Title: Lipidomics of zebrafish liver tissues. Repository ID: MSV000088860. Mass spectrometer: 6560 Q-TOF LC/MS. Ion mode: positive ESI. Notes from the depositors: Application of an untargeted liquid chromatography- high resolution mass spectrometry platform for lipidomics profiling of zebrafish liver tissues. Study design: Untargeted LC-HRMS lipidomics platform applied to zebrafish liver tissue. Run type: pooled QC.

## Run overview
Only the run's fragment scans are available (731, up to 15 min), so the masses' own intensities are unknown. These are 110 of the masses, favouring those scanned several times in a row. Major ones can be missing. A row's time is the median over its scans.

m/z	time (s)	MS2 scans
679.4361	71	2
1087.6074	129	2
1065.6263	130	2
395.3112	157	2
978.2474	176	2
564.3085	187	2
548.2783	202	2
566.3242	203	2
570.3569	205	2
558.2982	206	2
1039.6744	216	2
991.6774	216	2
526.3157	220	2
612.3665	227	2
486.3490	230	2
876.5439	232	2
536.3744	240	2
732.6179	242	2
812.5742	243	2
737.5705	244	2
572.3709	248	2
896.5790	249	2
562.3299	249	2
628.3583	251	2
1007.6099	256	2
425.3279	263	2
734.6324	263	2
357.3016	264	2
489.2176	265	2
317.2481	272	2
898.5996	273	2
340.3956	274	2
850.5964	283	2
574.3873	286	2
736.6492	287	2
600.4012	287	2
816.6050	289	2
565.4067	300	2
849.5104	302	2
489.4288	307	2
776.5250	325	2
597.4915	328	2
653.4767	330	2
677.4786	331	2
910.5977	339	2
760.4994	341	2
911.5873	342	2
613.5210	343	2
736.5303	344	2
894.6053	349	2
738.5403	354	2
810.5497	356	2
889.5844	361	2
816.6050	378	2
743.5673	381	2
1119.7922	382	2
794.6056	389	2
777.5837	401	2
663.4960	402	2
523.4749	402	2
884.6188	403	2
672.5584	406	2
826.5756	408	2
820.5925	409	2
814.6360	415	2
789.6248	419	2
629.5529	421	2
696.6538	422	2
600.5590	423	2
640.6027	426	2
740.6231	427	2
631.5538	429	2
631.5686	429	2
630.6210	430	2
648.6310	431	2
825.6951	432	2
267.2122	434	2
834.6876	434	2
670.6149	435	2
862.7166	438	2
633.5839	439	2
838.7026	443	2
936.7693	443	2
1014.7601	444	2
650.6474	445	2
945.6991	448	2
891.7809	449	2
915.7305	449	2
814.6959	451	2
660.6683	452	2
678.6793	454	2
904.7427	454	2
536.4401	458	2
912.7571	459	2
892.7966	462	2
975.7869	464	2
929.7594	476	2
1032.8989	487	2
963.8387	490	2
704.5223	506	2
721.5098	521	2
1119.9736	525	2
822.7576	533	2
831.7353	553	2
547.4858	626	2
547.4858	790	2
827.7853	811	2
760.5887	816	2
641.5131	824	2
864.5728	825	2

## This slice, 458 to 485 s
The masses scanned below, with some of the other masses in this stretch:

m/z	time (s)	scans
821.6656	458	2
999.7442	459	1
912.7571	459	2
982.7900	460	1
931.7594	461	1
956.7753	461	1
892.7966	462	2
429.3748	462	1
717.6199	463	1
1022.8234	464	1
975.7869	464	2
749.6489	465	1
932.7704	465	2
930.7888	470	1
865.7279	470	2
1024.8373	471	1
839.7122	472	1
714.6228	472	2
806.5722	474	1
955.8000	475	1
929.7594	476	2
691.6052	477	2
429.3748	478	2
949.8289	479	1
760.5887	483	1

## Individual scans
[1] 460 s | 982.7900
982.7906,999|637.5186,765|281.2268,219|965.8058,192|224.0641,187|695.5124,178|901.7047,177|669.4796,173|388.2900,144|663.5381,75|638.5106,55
Best ion formula, uncertain: C64H104NO6+. Likely class: Glycerolipids.
Fragment ions: m/z 982.7906 C64H104NO6+ precursor | m/z 901.7047 C62H93O4+ | m/z 695.5124 C43H69NO6+• | m/z 638.5106 C41H68NO4+ | m/z 637.5186 C42H69O4+ | m/z 281.2268 C21H29+

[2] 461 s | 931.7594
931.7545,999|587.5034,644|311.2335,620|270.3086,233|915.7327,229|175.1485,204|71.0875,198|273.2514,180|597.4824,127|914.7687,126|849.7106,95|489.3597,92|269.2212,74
Best ion formula, uncertain: C59H99N2O6+. This ion alone may not settle the call.
Fragment ions: m/z 931.7545 C59H99N2O6+ precursor | m/z 915.7327 C59H97NO6+• | m/z 597.4824 C34H65N2O6+ | m/z 587.5034 C38H67O4+ | m/z 311.2335 C17H31N2O3+ | m/z 269.2212 C15H29N2O2+ | m/z 175.1485 C13H19+

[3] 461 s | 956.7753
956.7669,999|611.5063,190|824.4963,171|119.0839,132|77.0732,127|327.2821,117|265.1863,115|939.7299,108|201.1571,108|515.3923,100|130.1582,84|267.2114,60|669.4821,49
Ion formula C62H102NO6+; adduct and structure open. A better scan would help confirm this.

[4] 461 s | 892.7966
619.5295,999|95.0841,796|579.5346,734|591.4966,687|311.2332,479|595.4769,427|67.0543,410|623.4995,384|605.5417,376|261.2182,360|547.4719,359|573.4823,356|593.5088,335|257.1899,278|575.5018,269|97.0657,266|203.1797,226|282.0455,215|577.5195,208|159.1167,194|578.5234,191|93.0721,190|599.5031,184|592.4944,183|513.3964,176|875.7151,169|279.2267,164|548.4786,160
Low-mass fragments fit 159.1167 C12H15+, 97.0657 C6H9O+, 67.0543 C5H7+.

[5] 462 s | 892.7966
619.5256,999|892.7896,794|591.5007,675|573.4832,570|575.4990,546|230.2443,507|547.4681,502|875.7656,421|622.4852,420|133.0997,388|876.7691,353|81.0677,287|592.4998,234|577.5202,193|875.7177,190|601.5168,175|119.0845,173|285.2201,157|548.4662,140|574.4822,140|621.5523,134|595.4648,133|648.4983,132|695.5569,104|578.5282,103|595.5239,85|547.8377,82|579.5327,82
Best ion formula, uncertain: C55H104NO7+. What was isolated is the M+2 isotope of that ion.

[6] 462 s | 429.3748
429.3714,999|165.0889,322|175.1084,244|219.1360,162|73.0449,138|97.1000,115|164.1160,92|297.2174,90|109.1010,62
Ion formula C29H49O2+; adduct and structure open. A better scan would help confirm this.

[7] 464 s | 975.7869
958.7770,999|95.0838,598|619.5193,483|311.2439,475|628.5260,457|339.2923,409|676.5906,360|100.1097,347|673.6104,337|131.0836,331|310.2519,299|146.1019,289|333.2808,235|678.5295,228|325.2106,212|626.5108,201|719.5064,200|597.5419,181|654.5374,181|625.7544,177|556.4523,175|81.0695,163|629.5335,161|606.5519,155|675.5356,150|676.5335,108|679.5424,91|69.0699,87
Low-mass fragments fit 81.0695 C6H9+, 69.0699 C5H9+.

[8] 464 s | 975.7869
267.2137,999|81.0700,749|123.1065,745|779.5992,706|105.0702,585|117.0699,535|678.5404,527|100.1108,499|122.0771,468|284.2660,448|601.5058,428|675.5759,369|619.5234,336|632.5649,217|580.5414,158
Low-mass fragments fit 117.0699 C9H9+, 105.0702 C8H9+, 81.0700 C6H9+.

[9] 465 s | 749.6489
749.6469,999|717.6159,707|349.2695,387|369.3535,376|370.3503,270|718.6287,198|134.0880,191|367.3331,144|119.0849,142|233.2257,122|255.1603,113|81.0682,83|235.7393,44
Mass differences fit CH4O to 717.6159. Low-mass fragments fit 119.0849 C9H11+.

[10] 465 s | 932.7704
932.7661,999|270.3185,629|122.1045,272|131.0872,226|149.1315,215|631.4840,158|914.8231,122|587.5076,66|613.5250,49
Best ion formula, uncertain: C60H102NO6+. A better scan would help confirm this.

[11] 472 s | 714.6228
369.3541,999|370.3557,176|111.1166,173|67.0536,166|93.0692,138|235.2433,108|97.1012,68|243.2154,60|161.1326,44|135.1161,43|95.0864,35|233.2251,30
CE 22:6, C49H76O2, [M+NH4]+; cholesteryl ester by its class-specific fragments.
Fragment ions: m/z 235.2433 C17H31+ | m/z 161.1326 C12H17+ | m/z 135.1161 C10H15+ | m/z 111.1166 C8H15+ | m/z 97.1012 C7H13+ | m/z 93.0692 C7H9+ | m/z 67.0536 C5H7+

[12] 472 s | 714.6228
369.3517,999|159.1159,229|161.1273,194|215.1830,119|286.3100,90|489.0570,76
cholesteryl ester; CE 22:6; C49H76O2; [M+NH4]+.
Fragment ions: m/z 369.3517 C27H45+ | m/z 286.3100 C18H40NO+ | m/z 159.1159 C12H15+

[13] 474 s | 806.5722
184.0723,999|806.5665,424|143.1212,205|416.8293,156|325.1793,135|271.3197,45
Lipid: PC 38:6 (C46H80NO8P, [M+H]+).
Fragment ions: m/z 806.5665 C46H81NO8P+ precursor | m/z 184.0723 C5H15NO4P+

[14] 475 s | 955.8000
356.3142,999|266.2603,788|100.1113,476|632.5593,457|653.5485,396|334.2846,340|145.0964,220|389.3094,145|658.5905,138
Low-mass fragments fit 145.0964 C6H13N2O2+, 100.1113 C6H14N+.

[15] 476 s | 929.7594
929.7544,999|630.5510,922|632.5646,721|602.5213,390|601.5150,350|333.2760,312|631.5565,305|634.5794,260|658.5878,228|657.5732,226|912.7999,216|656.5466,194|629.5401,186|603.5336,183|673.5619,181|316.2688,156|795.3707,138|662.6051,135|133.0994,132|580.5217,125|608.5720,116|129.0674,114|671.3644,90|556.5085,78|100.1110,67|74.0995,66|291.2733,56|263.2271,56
Best ion formula, uncertain: C61H99O6+. What was isolated is the M+2 isotope of that ion.

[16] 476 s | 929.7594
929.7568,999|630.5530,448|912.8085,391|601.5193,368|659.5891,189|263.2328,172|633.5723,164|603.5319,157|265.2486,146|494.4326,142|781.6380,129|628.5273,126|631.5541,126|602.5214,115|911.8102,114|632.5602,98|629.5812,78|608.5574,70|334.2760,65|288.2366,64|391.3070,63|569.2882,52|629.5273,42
Best ion formula, uncertain: C61H99O6+. What was isolated is the M+2 isotope of that ion.

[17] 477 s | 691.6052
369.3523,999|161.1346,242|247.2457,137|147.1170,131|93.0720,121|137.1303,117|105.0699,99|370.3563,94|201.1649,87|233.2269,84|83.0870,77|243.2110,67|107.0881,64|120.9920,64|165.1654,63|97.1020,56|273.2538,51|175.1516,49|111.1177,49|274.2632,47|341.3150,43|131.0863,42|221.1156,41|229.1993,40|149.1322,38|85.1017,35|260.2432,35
C47H79O3+; most likely C47H78O3 as [M+H]+. No structure assigned.
Chance of each structure for C47H78O3 [M+H]+: 0.14 CCCCCCc1cc(C)c(CCCCCCCCC(=O)OC2CCC3(C)C(=CCC4C3CCC3(C)C(C(C)CCCC(C)C)CCC43)C2)o1 | 0.10 CCCc1oc(CCCCCCCCCCC(=O)OC2CCC3(C)C(=CCC4C3CCC3(C)C(C(C)CCCC(C)C)CCC43)C2)c(C)c1C | 0.10 CCCCCc1oc(CCCCCCCCC(=O)OC2CCC3(C)C(=CCC4C3CCC3(C)C(C(C)CCCC(C)C)CCC43)C2)c(C)c1C | 0.66 none of these
Fragment ions: m/z 369.3523 C27H45+ | m/z 243.2110 C18H27+ | m/z 233.2269 C17H29+ | m/z 221.1156 C13H17O3+ | m/z 147.1170 C11H15+ | m/z 131.0863 C10H11+ | m/z 111.1177 C8H15+ | m/z 105.0699 C8H9+ | m/z 97.1020 C7H13+

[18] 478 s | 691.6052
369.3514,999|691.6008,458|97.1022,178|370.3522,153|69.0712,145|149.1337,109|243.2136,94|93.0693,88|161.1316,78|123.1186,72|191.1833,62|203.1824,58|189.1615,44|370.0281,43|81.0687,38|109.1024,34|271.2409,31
Best ion formula, uncertain: C45H80NaO3+.
Chance of each structure for C45H80O3 [M+Na]+: 0.43 CCCCCCC(O)CCCCCCCCCCC(=O)OC1CCC2(C)C(=CCC3C2CCC2(C)C(C(C)CCCC(C)C)CCC32)C1 | 0.57 none of these
Fragment ions: m/z 691.6008 C45H80NaO3+ precursor | m/z 369.3514 C27H45+ | m/z 161.1316 C12H17+ | m/z 93.0693 C7H9+

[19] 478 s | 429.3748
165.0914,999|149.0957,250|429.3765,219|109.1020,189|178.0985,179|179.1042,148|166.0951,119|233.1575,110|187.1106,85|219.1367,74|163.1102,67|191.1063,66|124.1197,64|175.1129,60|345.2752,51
Best ion formula, uncertain: C29H49O2+.
Fragment ions: m/z 429.3765 C29H49O2+ precursor | m/z 219.1367 C14H19O2+ | m/z 191.1063 C12H15O2+ | m/z 187.1106 C13H15O+ | m/z 178.0985 C11H14O2+• | m/z 165.0914 C10H13O2+ | m/z 149.0957 C10H13O+ | m/z 109.1020 C8H13+

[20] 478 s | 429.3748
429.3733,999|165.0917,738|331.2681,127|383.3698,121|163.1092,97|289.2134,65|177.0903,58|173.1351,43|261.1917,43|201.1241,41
Best ion formula, uncertain: C29H49O2+.
Fragment ions: m/z 429.3733 C29H49O2+ precursor | m/z 177.0903 C11H13O2+ | m/z 165.0917 C10H13O2+

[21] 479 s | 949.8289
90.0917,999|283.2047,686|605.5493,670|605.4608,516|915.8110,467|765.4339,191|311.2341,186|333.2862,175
Best ion formula, uncertain: C62H109O6+.

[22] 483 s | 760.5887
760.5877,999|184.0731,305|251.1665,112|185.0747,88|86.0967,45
Ion formula C42H83NO8P+; adduct and structure open. Likely class: Glycerophospholipids.
Fragment ions: m/z 760.5877 C42H83NO8P+ precursor | m/z 251.1665 C18H21N+• | m/z 184.0731 C5H15NO4P+ | m/z 86.0967 C5H12N+

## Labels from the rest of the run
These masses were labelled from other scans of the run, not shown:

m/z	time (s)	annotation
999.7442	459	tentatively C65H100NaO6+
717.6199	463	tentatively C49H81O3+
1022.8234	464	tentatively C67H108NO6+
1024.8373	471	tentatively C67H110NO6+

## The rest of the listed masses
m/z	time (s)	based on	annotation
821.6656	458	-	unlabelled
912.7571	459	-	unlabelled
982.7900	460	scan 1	tentatively C64H104NO6+
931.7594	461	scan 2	tentatively C59H99N2O6+
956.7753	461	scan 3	probably C62H102NO6+
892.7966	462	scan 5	perhaps an isotope peak of C55H104NO7+
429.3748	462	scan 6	probably C29H49O2+
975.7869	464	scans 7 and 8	unlabelled
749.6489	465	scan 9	unlabelled
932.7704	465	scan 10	tentatively C60H102NO6+
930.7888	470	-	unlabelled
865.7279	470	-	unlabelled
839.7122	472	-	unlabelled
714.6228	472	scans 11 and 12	CE 22:6, C49H76O2 [M+NH4]+
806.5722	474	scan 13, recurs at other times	PC 38:6, C46H80NO8P [M+H]+ (perhaps background, or a peak's tail)
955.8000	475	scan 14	unlabelled
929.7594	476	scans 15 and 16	perhaps an isotope peak of C61H99O6+
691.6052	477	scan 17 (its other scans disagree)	probably C47H78O3 [M+H]+
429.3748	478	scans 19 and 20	tentatively C29H49O2+
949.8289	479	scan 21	tentatively C62H109O6+
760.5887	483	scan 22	C42H83NO8P+